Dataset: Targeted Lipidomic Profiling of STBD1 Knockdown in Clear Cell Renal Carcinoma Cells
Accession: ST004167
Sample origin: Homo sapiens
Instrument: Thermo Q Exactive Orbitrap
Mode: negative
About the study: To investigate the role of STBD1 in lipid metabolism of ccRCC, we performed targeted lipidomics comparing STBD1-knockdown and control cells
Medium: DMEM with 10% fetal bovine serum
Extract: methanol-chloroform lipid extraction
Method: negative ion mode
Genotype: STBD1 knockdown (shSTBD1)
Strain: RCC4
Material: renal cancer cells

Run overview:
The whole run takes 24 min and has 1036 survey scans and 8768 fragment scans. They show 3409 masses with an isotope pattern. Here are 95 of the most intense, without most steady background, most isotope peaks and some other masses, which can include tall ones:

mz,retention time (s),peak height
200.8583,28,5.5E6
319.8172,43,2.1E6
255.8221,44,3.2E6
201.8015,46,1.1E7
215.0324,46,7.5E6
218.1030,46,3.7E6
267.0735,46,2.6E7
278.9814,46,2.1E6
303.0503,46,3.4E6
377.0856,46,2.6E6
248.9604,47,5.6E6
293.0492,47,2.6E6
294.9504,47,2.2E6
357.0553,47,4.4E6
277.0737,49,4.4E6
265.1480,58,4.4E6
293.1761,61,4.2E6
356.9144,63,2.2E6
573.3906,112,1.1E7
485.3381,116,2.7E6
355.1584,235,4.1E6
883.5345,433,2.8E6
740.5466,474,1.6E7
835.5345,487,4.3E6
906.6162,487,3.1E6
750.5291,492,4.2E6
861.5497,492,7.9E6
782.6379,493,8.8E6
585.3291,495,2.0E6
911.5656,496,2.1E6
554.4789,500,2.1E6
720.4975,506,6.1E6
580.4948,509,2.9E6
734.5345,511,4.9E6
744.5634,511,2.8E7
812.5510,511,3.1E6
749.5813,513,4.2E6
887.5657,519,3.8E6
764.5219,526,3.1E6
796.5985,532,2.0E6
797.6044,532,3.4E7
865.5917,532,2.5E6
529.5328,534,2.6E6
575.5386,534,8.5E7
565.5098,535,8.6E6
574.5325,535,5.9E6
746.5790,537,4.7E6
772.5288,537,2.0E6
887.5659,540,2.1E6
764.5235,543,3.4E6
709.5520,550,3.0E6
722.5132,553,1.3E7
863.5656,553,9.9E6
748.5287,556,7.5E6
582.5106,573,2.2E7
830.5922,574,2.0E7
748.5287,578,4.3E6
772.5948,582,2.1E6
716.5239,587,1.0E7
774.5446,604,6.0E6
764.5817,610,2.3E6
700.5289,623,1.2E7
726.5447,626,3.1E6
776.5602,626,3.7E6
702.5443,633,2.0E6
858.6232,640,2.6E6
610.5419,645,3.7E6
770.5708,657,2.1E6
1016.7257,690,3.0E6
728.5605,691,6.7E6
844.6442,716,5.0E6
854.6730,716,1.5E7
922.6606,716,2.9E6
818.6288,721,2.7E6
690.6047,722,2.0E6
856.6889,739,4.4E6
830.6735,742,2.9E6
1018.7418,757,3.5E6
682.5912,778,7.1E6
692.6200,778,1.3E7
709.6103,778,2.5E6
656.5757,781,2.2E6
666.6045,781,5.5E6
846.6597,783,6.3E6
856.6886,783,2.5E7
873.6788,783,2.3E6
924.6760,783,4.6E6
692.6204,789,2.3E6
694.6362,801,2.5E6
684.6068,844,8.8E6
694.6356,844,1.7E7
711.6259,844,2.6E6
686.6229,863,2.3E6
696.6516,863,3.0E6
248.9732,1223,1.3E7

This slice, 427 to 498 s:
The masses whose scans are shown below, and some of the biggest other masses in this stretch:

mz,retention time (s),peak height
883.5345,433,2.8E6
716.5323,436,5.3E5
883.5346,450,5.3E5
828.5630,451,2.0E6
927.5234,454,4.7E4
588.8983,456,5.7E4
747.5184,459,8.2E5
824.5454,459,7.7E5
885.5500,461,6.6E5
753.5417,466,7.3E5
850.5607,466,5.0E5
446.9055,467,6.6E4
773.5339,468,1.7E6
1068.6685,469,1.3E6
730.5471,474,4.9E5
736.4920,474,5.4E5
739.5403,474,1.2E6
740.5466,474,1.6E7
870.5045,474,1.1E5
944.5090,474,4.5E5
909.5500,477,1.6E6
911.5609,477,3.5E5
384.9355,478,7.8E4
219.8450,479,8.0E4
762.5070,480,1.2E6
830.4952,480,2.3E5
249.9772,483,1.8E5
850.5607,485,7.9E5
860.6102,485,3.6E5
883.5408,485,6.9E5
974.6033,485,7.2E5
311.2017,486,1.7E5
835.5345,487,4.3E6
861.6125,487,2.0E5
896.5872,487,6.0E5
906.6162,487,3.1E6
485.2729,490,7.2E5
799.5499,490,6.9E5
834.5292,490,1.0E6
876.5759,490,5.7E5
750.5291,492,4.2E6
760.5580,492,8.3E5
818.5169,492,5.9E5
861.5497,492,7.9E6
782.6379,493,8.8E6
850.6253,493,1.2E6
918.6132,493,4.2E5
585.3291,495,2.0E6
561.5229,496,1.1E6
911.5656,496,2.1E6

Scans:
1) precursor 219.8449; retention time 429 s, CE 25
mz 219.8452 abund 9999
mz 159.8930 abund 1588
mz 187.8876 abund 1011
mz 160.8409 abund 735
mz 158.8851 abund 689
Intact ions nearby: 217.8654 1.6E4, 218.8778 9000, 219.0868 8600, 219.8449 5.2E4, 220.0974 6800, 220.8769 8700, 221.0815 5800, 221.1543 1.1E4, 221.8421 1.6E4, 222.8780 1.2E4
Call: Likely inorganic or metal-containing ion. (p = 0.80)

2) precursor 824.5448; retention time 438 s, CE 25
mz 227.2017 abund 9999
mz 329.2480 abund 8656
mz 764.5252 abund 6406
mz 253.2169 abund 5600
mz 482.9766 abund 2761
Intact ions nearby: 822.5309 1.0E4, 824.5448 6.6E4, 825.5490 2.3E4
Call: PC 14:0_22:5, C44H78NO8P, [M+HCOO]-; phosphatidylcholine by its class-specific fragments.
Peak assignments:
m/z 227.2017 C14H27O2-
m/z 253.2169 C16H29O2-
m/z 329.2480 C22H33O2-
m/z 764.5252 C43H75NO8P-

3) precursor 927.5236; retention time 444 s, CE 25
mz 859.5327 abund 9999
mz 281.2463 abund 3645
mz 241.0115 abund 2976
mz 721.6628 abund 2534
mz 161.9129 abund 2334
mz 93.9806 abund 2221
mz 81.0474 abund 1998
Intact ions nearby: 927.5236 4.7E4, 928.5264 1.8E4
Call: Tentative composition C48H80O15P-. (p = 0.55).
Peak assignments:
m/z 241.0115 C6H10O8P-

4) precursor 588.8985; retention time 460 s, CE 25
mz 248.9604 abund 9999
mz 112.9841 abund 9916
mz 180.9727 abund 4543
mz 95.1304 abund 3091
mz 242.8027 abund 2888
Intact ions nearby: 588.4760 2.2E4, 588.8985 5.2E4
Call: Likely inorganic or metal-containing ion. (p = 0.65)

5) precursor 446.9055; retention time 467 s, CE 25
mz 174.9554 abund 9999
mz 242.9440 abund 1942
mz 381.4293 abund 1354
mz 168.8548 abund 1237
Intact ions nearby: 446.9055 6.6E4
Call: Likely inorganic or metal-containing ion. (p = 0.65)

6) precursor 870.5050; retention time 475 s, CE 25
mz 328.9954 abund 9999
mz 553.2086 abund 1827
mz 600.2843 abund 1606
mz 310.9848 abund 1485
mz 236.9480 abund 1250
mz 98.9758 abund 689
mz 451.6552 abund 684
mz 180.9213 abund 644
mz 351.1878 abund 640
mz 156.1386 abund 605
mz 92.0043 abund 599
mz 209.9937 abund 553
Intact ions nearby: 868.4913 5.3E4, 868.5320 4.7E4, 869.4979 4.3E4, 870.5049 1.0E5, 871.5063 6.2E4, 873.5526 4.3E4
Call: Tentative composition C46H78ClNO10P-. This ion alone may not settle the call.

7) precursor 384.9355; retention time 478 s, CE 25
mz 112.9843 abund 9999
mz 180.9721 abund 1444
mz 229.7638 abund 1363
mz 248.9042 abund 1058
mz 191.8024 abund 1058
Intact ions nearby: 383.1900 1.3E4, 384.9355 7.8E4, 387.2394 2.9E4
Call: Likely inorganic or metal-containing ion. (p = 0.65)

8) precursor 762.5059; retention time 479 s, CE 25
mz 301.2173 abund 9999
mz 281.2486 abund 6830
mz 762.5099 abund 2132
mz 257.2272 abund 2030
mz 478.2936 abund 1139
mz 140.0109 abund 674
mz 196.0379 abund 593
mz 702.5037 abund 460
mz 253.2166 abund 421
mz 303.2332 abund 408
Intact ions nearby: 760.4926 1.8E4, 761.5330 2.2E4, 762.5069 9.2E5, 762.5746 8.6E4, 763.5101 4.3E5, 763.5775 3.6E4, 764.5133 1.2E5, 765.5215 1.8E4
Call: Fragments are those of a phosphatidylethanolamine. Mass fits PE 18:1_20:5, C43H74NO8P, as [M-H]-. Double-bond positions are not determined.
Peak assignments:
m/z 140.0109 C2H7NO4P-
m/z 196.0379 C5H11NO5P-
m/z 253.2166 C16H29O2-
m/z 257.2272 C19H29-
m/z 281.2486 C18H33O2-
m/z 301.2173 C20H29O2-
m/z 303.2332 C20H31O2-
m/z 478.2936 C23H45NO7P-
m/z 762.5099 C43H73NO8P- (precursor)

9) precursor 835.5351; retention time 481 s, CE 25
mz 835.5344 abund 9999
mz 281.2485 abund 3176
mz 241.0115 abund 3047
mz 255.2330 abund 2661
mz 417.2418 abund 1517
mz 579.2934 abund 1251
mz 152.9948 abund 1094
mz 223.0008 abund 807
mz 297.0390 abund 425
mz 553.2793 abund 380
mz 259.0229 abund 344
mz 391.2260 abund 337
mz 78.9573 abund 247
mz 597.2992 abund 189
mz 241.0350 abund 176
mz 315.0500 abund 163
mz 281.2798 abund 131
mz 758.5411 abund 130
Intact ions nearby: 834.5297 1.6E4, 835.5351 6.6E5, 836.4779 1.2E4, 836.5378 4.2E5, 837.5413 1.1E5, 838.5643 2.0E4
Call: The fragments point to phosphatidylinositol: PI 16:0_18:1, C43H81O13P, [M-H]-.
Peak assignments:
m/z 152.9948 C3H6O5P-
m/z 223.0008 C6H8O7P-
m/z 241.0115 C6H10O8P-
m/z 241.0350 C10H9O7-
m/z 255.2330 C16H31O2-
m/z 259.0229 C6H12O9P-
m/z 281.2485 C18H33O2-
m/z 315.0500 C16H11O7-
m/z 391.2260 C19H36O6P-
m/z 417.2418 C21H38O6P-
m/z 553.2793 C25H46O11P-
m/z 579.2934 C27H48O11P-
m/z 835.5344 C43H80O13P- (precursor)

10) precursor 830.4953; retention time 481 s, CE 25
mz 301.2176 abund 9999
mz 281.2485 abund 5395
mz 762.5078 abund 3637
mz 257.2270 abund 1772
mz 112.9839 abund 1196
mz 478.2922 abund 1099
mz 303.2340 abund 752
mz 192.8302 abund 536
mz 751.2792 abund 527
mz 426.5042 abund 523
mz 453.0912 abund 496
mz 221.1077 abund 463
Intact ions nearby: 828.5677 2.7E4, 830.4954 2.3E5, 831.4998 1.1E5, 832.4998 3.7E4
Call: Appears at about the same time as scan 8, and together they fit one molecule, C43H74NO8P, as [M-H]- there and [M-H+HCOONa]- here. Probably PE 38:6, C43H74NO8P, as [M-H+HCOONa]-. This ion alone may not settle the call. (p = 0.87).
Peak assignments:
m/z 257.2270 C19H29-
m/z 281.2485 C18H33O2-
m/z 301.2176 C20H29O2-
m/z 478.2922 C21H46NNaO7P-
m/z 762.5078 C43H73NO8P-

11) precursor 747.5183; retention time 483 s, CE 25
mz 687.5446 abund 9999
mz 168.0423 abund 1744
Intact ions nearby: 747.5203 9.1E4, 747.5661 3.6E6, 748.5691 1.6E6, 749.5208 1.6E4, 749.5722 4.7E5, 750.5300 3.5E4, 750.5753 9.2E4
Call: Composition C40H76O10P-; not identified further. This scan alone may not settle the call. The spectrum may be mixed.

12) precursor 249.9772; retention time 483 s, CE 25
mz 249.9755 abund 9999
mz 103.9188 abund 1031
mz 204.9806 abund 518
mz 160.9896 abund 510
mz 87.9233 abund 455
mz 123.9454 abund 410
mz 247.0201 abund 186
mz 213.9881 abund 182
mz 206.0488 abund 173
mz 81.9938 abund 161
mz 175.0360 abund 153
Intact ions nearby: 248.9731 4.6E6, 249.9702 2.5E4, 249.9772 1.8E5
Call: Likely inorganic or metal-containing ion. (p = 0.80)

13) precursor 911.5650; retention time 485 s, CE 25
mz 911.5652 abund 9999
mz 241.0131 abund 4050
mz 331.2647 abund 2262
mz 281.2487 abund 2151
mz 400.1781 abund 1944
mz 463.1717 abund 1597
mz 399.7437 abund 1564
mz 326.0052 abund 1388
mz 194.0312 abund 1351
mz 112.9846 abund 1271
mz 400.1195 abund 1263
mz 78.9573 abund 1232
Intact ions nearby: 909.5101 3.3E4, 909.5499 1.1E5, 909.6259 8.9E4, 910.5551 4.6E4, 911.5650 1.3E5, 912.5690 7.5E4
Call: Fragments are those of a phosphatidylinositol. Mass fits PI 18:1_22:4, C49H85O13P, as [M-H]-. Chain lengths come from the fragments; sn-positions and double-bond positions are open.
Peak assignments:
m/z 281.2487 C18H33O2-
m/z 326.0052 C9H11O11P-•
m/z 331.2647 C22H35O2-
m/z 911.5652 C49H84O13P- (precursor)

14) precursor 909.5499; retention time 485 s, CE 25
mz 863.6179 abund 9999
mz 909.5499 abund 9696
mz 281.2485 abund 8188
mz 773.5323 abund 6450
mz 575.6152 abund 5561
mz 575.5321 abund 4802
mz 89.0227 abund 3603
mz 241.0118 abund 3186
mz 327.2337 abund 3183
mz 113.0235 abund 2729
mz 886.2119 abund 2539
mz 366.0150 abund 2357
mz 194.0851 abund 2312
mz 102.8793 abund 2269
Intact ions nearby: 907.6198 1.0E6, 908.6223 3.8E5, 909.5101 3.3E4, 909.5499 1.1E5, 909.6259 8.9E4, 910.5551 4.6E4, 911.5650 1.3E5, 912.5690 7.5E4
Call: Tentative composition C49H82O13P-. (p = 0.73) The spectrum may be mixed.
Peak assignments:
m/z 113.0235 C5H5O3-
m/z 241.0118 C6H10O8P-
m/z 281.2485 C18H33O2-
m/z 327.2337 C22H31O2-
m/z 366.0150 C15H11O9P-•
m/z 773.5323 C42H78O10P-
m/z 909.5499 C49H82O13P- (precursor)

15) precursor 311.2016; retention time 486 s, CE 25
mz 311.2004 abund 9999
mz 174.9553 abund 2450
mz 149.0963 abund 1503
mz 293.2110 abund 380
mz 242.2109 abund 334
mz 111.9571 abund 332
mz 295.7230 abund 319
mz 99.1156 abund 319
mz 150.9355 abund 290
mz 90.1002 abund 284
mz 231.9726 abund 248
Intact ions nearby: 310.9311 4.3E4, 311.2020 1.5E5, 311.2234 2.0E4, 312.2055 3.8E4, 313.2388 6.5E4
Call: Tentative composition C21H27O2-. This scan alone may not settle the call.

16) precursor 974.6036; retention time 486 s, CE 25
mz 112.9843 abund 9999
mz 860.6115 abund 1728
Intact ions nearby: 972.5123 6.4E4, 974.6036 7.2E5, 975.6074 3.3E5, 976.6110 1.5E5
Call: Tentative composition C48H87F3NO15-. This ion alone may not settle the call.

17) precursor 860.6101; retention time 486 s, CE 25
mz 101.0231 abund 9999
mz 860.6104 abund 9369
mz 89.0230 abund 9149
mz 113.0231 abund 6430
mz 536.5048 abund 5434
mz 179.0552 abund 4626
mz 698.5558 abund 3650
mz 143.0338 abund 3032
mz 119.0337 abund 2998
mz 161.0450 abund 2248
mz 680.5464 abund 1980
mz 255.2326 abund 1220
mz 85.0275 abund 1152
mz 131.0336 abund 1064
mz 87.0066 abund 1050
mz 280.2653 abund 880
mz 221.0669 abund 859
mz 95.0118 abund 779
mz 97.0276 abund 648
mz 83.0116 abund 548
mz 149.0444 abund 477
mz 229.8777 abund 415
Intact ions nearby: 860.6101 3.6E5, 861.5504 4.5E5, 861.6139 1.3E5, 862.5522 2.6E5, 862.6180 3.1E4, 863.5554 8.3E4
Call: Tentative composition C46H86NO13-.

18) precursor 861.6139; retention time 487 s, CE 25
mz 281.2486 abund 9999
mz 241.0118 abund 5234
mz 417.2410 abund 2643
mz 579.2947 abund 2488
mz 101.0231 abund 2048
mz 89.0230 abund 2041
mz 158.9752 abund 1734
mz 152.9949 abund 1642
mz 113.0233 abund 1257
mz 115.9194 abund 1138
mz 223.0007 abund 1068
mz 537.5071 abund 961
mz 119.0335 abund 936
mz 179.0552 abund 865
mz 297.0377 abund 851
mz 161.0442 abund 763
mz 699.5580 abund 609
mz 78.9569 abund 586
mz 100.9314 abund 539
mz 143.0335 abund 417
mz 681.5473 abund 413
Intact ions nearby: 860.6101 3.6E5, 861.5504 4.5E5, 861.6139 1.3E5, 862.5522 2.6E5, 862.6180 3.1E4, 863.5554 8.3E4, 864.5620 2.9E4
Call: Tentative composition C46H86NO13-. What was isolated is the M+1 isotope of that ion. The spectrum may be mixed.

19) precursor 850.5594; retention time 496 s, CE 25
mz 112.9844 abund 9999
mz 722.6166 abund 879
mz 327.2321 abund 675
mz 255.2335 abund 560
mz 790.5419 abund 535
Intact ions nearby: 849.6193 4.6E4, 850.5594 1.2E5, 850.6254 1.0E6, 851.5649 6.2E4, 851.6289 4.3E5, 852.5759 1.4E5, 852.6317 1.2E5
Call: Composition C47H81NO10P-; not identified further. This scan alone may not settle the call. Much of the strong signal is not assigned to this ion. The spectrum may be mixed.

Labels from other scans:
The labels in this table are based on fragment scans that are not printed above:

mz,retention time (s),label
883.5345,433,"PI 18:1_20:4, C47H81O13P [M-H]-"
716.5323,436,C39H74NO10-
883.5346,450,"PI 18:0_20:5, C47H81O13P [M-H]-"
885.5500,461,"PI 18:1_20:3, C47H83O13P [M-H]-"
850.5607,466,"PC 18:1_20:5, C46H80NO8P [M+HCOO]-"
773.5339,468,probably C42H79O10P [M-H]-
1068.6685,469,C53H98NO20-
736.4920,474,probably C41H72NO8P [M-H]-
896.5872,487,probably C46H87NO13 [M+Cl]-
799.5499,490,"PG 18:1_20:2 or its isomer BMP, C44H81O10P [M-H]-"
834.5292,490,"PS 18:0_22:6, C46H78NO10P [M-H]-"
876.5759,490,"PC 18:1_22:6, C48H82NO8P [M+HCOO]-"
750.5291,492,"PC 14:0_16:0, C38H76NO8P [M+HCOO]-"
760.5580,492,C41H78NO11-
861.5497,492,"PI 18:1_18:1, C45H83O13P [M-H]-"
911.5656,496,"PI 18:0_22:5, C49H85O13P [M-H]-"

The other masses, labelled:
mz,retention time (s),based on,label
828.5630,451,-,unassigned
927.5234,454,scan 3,tentatively C48H80O15P-
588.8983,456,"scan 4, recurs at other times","probably an inorganic or metal-containing ion (perhaps background, or a peak's tail)"
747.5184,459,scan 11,probably C40H76O10P- (the spectrum may be mixed)
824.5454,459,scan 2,"PC 14:0_22:5, C44H78NO8P [M+HCOO]-"
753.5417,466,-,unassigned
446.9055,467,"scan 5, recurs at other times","probably an inorganic or metal-containing ion (perhaps background, or a peak's tail)"
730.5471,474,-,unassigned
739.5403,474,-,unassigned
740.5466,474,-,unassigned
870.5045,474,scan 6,tentatively C46H78ClNO10P-
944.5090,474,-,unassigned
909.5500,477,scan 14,tentatively C49H82O13P- (the spectrum may be mixed)
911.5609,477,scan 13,"PI 18:1_22:4, C49H85O13P [M-H]-"
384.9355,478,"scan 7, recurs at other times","probably an inorganic or metal-containing ion (perhaps background, or a peak's tail)"
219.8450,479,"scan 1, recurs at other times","probably an inorganic or metal-containing ion (perhaps background, or a peak's tail)"
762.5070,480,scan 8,"PE 18:1_20:5, C43H74NO8P [M-H]-"
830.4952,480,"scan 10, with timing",probably [M-H+HCOONa]- of the molecule that gives 762.5070 (PE 18:1_20:5)
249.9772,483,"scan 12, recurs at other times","probably an inorganic or metal-containing ion (perhaps background, or a peak's tail)"
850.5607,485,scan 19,probably C47H81NO10P- (the spectrum may be mixed)
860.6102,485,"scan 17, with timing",probably [M-H]- of the molecule that gives 896.5872 (C46H87NO13)
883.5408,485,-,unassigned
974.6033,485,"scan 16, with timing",probably [M+CF3COO]- of the molecule that gives 896.5872 (C46H87NO13)
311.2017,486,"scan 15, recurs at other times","tentatively C21H27O2- (perhaps background, or a peak's tail)"
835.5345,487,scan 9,"PI 16:0_18:1, C43H81O13P [M-H]-"
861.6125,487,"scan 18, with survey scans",probably an isotope peak of 860.6102
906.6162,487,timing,probably [M+HCOO]- of the molecule that gives 896.5872 (C46H87NO13)
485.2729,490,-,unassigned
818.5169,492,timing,probably [M+HCOO+HCOONa]- of the molecule that gives 750.5291 (PC 14:0_16:0)
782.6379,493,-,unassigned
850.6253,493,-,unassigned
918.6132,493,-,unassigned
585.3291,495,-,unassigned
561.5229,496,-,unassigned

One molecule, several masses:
- At 480 s, 2 masses probably come from one molecule, PE 18:1_20:5 (C43H74NO8P): 762.5070 [M-H]- and 830.4952 [M-H+HCOONa]-.
- At 487 s, 4 masses probably come from one molecule, C46H87NO13: 896.5872 [M+Cl]-, 860.6102 [M-H]-, 906.6162 [M+HCOO]- and 974.6033 [M+CF3COO]-.
- At 492 s, 2 masses probably come from one molecule, PC 14:0_16:0 (C38H76NO8P): 750.5291 [M+HCOO]- and 818.5169 [M+HCOO+HCOONa]-.